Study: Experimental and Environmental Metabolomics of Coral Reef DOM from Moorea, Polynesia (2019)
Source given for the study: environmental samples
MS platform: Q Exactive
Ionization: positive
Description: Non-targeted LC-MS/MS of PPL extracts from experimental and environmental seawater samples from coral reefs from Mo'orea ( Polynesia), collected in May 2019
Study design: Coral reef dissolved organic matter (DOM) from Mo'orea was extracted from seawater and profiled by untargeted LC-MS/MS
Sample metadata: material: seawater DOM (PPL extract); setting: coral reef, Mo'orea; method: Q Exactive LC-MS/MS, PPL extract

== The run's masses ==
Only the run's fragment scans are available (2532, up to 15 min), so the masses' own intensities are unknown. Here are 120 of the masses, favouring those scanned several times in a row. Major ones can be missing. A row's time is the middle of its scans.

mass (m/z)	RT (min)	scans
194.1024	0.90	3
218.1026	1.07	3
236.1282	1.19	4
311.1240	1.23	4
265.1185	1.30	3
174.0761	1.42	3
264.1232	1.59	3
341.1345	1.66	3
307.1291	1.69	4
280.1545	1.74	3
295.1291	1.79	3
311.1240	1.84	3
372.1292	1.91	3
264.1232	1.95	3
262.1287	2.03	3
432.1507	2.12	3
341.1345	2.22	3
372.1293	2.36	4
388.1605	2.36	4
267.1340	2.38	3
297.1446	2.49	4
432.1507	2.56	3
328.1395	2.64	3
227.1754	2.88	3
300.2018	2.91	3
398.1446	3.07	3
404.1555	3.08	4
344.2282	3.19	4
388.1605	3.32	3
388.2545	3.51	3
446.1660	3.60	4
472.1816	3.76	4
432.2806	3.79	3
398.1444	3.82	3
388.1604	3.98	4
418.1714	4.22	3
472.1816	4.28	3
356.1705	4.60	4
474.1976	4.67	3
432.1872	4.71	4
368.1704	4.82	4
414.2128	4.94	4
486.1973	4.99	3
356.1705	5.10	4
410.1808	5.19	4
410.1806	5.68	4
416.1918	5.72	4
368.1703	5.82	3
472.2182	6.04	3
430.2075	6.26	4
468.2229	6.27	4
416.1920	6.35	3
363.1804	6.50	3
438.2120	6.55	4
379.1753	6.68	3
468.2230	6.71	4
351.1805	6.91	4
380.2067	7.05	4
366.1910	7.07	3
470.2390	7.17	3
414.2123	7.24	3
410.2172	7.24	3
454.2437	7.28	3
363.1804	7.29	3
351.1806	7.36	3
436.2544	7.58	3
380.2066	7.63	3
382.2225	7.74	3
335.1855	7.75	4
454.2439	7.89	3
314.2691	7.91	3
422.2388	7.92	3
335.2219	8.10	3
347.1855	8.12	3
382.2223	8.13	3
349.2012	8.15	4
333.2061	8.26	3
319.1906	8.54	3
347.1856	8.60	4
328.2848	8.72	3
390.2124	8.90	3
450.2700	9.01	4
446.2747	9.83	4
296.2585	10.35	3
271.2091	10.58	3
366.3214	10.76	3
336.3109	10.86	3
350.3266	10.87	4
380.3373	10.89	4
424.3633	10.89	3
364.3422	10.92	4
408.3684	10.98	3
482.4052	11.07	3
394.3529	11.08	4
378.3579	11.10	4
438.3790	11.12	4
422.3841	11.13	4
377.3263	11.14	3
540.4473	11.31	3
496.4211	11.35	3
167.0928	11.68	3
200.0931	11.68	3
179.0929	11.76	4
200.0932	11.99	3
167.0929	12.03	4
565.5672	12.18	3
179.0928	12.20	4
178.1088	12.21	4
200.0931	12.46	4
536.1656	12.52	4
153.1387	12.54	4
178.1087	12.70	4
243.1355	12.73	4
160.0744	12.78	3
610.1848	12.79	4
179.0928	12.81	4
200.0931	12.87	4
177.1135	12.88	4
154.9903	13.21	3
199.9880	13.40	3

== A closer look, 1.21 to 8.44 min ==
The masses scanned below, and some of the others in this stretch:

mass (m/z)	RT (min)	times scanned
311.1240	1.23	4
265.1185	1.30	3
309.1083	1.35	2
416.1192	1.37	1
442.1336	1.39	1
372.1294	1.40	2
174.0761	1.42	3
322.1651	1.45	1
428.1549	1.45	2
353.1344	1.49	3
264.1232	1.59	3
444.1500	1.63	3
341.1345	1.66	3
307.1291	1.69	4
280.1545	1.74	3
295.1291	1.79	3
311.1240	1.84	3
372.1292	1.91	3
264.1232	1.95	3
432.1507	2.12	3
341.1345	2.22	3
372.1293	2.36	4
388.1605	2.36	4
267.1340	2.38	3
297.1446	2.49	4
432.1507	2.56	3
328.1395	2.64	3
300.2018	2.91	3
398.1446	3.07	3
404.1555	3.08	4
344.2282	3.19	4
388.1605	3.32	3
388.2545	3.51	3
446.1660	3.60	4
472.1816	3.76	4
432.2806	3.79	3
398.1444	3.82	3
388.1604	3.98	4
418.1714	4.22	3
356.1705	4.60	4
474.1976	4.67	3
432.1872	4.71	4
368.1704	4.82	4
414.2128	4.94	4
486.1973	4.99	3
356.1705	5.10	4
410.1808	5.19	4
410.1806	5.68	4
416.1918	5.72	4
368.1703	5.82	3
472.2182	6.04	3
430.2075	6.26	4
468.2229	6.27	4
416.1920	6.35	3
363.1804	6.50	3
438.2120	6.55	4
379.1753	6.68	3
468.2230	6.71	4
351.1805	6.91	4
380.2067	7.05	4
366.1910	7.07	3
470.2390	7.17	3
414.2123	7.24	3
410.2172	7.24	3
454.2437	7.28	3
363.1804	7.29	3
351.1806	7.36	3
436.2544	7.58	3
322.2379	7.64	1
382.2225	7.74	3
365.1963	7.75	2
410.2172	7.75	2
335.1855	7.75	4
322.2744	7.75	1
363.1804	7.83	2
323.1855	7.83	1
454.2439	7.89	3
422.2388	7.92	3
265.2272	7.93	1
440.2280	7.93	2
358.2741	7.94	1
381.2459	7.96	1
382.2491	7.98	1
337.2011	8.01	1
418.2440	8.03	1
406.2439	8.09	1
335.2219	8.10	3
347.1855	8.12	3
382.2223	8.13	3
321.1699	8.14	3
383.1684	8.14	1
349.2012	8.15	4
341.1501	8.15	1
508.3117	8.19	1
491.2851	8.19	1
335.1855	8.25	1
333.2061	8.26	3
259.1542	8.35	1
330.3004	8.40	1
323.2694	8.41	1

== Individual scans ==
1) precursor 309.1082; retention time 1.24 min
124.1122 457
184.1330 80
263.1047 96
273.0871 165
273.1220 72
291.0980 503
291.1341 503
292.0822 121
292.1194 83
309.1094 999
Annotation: Losses from the precursor: NH3 to 292.0822, H2O to 291.0980, 2 H2O to 273.0871. Composition C14H17N2O6+; not identified further. Confidence 0.99.
Structure candidates for C14H16N2O6 [M+H]+, most likely first: Indicaxanthin, O=C([O-])C1=CC(=CC=[N+]2CCCC2C(=O)O)CC(C(=O)O)N1, p=0.12; other, p=0.88

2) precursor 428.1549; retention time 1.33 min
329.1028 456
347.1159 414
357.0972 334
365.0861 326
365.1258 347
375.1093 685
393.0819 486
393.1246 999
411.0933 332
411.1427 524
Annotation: Ion C19H26NO10+, likely [M+NH4]+ of C19H22O10; structure open.

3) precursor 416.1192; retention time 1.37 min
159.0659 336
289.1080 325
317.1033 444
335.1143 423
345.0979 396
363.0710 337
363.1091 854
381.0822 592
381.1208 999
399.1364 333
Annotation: Losses from the precursor: H2O + NH3 to 381.0822. Ion C17H22NO11+, likely [M+NH4]+ of C17H18O11; structure open.

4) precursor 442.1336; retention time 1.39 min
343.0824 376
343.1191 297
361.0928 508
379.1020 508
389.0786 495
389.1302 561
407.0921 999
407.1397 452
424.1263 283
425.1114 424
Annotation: No formula scored well. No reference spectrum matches.

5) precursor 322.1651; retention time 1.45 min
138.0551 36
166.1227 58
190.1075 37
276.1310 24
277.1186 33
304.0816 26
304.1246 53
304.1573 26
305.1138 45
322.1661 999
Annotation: Ion C17H24NO5+, likely [M+H]+ of C17H23NO5; structure open. Confidence 0.76.

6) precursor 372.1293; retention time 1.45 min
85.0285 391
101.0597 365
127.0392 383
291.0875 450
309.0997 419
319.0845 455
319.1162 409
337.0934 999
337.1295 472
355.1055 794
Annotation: Losses from the precursor: H2O + NH3 to 337.0934. Composition C16H22NO9+; not identified further.

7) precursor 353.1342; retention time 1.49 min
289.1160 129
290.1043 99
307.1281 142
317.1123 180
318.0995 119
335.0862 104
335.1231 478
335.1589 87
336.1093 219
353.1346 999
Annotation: Losses from the precursor: H2O to 335.1231, 2 H2O to 317.1123, CH2O2 to 307.1281. Best ion formula, uncertain: C16H21N2O7+. Confidence 0.60.

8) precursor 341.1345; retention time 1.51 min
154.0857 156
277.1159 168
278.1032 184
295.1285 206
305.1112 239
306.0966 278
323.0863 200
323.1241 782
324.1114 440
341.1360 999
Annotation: Losses from the precursor: H2O to 323.1241, H2O + NH3 to 306.0966, CH2O2 to 295.1285. Ion C15H21N2O7+, likely [M+H]+ of C15H20N2O7; structure open. Confidence 0.86. Class: Carboxylic acids and derivatives.

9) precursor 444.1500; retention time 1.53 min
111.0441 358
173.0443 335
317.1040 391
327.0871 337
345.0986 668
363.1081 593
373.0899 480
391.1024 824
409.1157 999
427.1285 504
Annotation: Ion C19H26NO11+, likely [M+NH4]+ of C19H22O11; structure open.

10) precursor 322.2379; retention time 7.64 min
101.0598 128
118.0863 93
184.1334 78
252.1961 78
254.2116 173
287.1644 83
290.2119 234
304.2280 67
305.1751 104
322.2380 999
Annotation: Composition C19H32NO3+; not identified further. Confidence 0.98.

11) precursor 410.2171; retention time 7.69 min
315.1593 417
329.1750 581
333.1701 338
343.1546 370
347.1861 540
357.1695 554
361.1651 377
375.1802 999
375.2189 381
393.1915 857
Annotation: Ion C21H32NO7+, likely [M+NH4]+ of C21H28O7; structure open. Confidence 0.98.

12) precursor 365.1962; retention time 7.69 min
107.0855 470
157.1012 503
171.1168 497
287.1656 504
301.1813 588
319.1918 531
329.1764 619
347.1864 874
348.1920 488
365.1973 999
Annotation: Ion C20H29O6+, likely [M+H]+ of C20H28O6; structure open. Confidence 0.97.

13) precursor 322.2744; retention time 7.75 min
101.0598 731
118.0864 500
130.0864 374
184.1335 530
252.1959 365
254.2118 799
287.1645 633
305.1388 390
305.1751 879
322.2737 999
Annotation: Losses from the precursor: C5H8 to 254.2118. Ion C20H36NO2+, likely [M+H]+ of C20H35NO2; structure open. Confidence 0.79.

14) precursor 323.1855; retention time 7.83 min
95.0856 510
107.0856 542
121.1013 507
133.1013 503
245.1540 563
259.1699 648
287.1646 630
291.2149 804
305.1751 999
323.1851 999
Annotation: Losses from the precursor: H2O to 305.1751, 2 H2O to 287.1646, CH2O2 + H2O to 259.1699. Ion C18H27O5+, likely [M+H]+ of C18H26O5; structure open. Confidence 0.88.

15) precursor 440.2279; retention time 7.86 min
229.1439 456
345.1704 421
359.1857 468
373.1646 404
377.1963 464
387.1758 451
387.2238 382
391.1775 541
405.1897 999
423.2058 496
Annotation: Losses from the precursor: H2O + NH3 to 405.1897. Ion C22H34NO8+, likely [M+NH4]+ of C22H30O8; structure open. Confidence 0.98.

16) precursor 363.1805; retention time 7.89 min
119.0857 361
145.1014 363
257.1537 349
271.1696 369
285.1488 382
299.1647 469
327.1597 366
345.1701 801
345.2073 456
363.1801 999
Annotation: Losses from the precursor: H2O to 345.1701, 2 H2O to 327.1597, CH2O2 + H2O to 299.1647. Ion C20H27O6+, likely [M+H]+ of C20H26O6; structure open. Confidence 0.71.

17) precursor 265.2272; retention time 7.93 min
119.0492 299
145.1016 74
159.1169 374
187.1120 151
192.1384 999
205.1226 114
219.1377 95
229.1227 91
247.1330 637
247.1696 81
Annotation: No formula scored well. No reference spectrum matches.

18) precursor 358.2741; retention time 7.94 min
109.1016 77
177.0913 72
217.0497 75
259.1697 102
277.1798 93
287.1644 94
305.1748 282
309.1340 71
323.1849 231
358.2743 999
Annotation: By mass alone: 109.1016 C8H13+. No formula scored well. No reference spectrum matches.

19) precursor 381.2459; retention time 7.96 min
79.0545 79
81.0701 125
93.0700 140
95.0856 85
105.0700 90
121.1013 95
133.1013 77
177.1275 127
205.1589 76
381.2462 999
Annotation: By mass alone: 121.1013 C9H13+, 105.0700 C8H9+, 95.0856 C7H11+, 93.0700 C7H9+, 81.0701 C6H9+. Ranked ion formulas (unconfirmed): C22H37O3S+, score 0.56. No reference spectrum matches.

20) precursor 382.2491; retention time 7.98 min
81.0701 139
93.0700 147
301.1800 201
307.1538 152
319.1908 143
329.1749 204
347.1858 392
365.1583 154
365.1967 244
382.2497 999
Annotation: By mass alone: 93.0700 C7H9+, 81.0701 C6H9+. No formula scored well. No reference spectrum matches.

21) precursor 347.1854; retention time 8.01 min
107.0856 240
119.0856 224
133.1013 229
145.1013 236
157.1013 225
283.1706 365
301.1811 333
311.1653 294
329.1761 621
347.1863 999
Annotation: Losses from the precursor: H2O to 329.1761, 2 H2O to 311.1653, CH2O2 to 301.1811, CH2O2 + H2O to 283.1706. Composition C20H27O5+; not identified further. Confidence 1.00.

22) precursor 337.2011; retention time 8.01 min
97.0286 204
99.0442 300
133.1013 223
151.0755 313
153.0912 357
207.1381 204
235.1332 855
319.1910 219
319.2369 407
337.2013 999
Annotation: Losses from the precursor: H2O to 319.1910. Best ion formula, uncertain: C19H29O5+. Confidence 0.84.

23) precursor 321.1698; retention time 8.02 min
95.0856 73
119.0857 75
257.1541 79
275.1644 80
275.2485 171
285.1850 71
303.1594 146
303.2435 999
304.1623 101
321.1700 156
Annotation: Losses from the precursor: H2O to 303.1594. Ion C18H25O5+, likely [M+H]+ of C18H24O5; structure open. Some main peaks are unassigned, so the spectrum may be mixed.

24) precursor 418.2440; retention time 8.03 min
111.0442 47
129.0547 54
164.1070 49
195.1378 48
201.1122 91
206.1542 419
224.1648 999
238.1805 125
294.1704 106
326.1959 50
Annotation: Losses from the precursor: C6H12O6 to 238.1805. Best ion formula, uncertain: C20H36NO8+. Confidence 0.74.

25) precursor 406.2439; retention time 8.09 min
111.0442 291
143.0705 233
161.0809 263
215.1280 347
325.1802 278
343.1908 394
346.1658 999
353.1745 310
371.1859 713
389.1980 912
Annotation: Composition C19H36NO8+; not identified further. This scan alone may not settle the call.

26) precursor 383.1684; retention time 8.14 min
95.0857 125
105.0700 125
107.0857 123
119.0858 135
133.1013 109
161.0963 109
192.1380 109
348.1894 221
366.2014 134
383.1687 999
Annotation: Ion C17H28NaO8+, likely [M+Na]+ of C17H28O8; structure open. Confidence 0.91. Class: Carboxylic acids and derivatives. This ion alone may not settle the call.

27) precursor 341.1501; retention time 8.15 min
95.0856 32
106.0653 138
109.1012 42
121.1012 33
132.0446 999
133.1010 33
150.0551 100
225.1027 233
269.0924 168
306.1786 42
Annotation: Best ion formula, uncertain: C19H21N2O4+. Confidence 0.82.

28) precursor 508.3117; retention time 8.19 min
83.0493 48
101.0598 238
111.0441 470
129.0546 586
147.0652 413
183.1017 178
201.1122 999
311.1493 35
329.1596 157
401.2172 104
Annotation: [M+NH4]+ of C24H42O10, probably O=C(CCCCC(=O)OCCCCOC(=O)CCCCC(=O)OCCCCO)OCCCCO. Confidence 0.78. Class: Carboxylic acids and derivatives.
Structure candidates for C24H42O10 [M+NH4]+, most likely first: O=C(CCCCC(=O)OCCCCOC(=O)CCCCC(=O)OCCCCO)OCCCCO, p=0.78; other, p=0.22

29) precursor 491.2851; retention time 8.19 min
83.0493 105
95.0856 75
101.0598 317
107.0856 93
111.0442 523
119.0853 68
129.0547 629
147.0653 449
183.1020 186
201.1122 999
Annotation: Comes out with scan 28, and together they fit one molecule, C24H42O10, as [M+NH4]+ there and [M+H]+ here. [M+H]+ of C24H42O10; best candidate, uncertain: O=C(CCCCC(=O)OCCCCOC(=O)CCCCC(=O)OCCCCO)OCCCCO. Confidence 0.69. Class: Carboxylic acids and derivatives.
Structure candidates for C24H42O10 [M+H]+, most likely first: O=C(CCCCC(=O)OCCCCOC(=O)CCCCC(=O)OCCCCO)OCCCCO, p=0.69; other, p=0.31

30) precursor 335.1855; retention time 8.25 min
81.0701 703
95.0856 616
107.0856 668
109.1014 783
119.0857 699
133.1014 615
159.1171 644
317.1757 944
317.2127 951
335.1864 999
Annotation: Losses from the precursor: H2O to 317.1757. Composition C19H27O5+; not identified further. Confidence 1.00.

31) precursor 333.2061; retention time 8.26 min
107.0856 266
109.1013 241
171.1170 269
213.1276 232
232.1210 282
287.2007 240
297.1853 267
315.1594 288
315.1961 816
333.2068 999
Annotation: Losses from the precursor: H2O to 315.1961, 2 H2O to 297.1853, CH2O2 to 287.2007. Ion C20H29O4+, likely [M+H]+ of C20H28O4; structure open. Confidence 0.78.

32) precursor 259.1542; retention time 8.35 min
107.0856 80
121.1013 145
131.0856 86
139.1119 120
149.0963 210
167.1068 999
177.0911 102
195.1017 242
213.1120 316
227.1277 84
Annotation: Losses from the precursor: C2H6O to 213.1120. [M+H]+ of C13H22O5; a weak lead is dimethyl 4-oxoundecanedioate, COC(=O)CCCCCCC(=O)CCC(=O)OC or something close to it. Confidence 0.51.
Structure candidates for C13H22O5 [M+H]+, most likely first: dimethyl 4-oxoundecanedioate, COC(=O)CCCCCCC(=O)CCC(=O)OC, p=0.14; other, p=0.86

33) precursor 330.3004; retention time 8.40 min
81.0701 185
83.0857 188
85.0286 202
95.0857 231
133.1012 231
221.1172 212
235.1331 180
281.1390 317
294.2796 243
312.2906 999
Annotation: Losses from the precursor: H2O to 312.2906, 2 H2O to 294.2796. Best ion formula, uncertain: C19H40NO3+. Confidence 0.83.

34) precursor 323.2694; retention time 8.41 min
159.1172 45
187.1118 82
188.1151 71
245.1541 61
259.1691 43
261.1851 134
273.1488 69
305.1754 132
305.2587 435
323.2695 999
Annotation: Losses from the precursor: H2O to 305.2587. Best ion formula, uncertain: C19H35N2O2+.

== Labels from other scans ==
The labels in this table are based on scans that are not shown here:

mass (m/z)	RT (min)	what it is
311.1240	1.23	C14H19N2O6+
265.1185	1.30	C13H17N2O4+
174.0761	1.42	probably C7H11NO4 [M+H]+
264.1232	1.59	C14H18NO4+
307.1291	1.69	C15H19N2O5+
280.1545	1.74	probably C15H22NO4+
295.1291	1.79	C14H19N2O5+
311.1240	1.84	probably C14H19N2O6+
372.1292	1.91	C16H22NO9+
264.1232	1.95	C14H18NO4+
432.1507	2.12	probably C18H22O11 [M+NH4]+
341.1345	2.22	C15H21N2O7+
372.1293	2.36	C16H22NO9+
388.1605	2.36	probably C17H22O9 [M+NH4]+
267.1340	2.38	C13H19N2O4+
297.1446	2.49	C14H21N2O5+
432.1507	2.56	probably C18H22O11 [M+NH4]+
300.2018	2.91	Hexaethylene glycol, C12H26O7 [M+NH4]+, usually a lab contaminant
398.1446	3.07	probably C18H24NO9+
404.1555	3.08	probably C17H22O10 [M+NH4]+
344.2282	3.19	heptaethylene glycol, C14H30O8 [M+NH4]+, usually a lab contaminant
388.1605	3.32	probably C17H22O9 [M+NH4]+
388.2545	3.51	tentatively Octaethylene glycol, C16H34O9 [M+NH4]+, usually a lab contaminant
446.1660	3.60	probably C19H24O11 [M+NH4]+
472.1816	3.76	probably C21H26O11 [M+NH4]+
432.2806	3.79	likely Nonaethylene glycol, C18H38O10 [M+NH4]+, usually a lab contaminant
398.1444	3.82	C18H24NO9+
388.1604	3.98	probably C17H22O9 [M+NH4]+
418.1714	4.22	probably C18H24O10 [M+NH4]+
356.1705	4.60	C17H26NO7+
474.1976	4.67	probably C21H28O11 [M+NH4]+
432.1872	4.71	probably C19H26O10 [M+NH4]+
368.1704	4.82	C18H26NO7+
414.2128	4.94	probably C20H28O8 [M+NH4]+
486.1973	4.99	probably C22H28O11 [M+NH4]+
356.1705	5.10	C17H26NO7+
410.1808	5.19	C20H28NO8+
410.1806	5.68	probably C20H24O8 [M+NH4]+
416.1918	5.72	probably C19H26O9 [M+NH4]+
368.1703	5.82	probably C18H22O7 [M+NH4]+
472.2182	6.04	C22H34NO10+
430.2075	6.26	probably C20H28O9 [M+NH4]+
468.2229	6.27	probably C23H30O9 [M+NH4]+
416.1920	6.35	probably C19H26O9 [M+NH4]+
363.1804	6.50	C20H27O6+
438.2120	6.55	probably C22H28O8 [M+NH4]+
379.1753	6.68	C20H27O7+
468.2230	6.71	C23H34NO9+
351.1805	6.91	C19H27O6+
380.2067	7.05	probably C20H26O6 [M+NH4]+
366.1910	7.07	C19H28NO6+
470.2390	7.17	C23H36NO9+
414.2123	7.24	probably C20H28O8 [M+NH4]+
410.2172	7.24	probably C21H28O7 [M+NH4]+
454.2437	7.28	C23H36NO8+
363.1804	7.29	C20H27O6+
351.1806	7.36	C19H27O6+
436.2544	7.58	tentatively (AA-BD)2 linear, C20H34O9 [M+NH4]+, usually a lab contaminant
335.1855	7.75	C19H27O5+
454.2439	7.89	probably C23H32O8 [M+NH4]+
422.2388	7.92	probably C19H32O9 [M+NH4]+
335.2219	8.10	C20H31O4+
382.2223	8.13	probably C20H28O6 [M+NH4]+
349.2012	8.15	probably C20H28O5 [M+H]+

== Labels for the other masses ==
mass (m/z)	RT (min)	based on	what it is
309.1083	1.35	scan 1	C14H17N2O6+
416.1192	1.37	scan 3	probably C17H18O11 [M+NH4]+
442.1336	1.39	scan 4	no label
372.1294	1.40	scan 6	probably C16H22NO9+
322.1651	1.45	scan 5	probably C17H23NO5 [M+H]+
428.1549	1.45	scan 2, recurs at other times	probably C19H22O10 [M+NH4]+ (perhaps background, or a peak's tail)
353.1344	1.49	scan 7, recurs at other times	tentatively C16H21N2O7+ (perhaps background, or a peak's tail)
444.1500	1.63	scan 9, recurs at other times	probably C19H22O11 [M+NH4]+ (perhaps background, or a peak's tail)
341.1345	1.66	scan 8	probably C15H20N2O7 [M+H]+
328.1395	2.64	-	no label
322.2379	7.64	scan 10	C19H32NO3+
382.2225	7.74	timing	probably [M+NH4]+ of the molecule that gives 365.1963 (C20H28O6)
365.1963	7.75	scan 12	probably C20H28O6 [M+H]+
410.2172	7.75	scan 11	probably C21H28O7 [M+NH4]+
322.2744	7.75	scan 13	probably C20H35NO2 [M+H]+
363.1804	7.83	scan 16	probably C20H26O6 [M+H]+
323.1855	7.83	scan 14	probably C18H26O5 [M+H]+
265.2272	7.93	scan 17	no label
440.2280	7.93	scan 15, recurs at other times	probably C22H30O8 [M+NH4]+ (perhaps background, or a peak's tail)
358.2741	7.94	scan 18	no label
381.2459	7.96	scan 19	no label
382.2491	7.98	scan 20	no label
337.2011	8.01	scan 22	tentatively C19H29O5+
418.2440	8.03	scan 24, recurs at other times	tentatively C20H36NO8+ (perhaps background, or a peak's tail)
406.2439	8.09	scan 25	probably C19H36NO8+
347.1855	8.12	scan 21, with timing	probably [M+H-H2O]+ of the molecule that gives 382.2223 (C20H28O6)
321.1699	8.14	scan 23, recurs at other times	probably C18H24O5 [M+H]+ (the spectrum may be mixed) (perhaps background, or a peak's tail)
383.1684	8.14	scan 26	probably C17H28O8 [M+Na]+
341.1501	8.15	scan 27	tentatively C19H21N2O4+
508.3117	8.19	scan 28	likely O=C(CCCCC(=O)OCCCCOC(=O)CCCCC(=O)OCCCCO)OCCCCO, C24H42O10 [M+NH4]+, usually a lab contaminant
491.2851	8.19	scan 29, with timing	probably [M+H]+ of the molecule that gives 508.3117 (C24H42O10), usually a lab contaminant
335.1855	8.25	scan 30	C19H27O5+
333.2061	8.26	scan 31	probably C20H28O4 [M+H]+
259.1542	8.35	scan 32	tentatively dimethyl 4-oxoundecanedioate or an isomer, C13H22O5 [M+H]+
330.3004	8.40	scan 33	tentatively C19H40NO3+
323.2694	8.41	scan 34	tentatively C19H35N2O2+

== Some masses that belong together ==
- At 7.75 min, 2 masses probably come from one molecule, C20H28O6: 365.1963 [M+H]+ and 382.2225 [M+NH4]+.
- At 8.13 min, 2 masses probably come from one molecule, C20H28O6: 382.2223 [M+NH4]+ and 347.1855 [M+H-H2O]+.
- At 8.19 min, 2 masses probably come from one molecule, likely O=C(CCCCC(=O)OCCCCOC(=O)CCCCC(=O)OCCCCO)OCCCCO (C24H42O10), usually a lab contaminant: 508.3117 [M+NH4]+ and 491.2851 [M+H]+.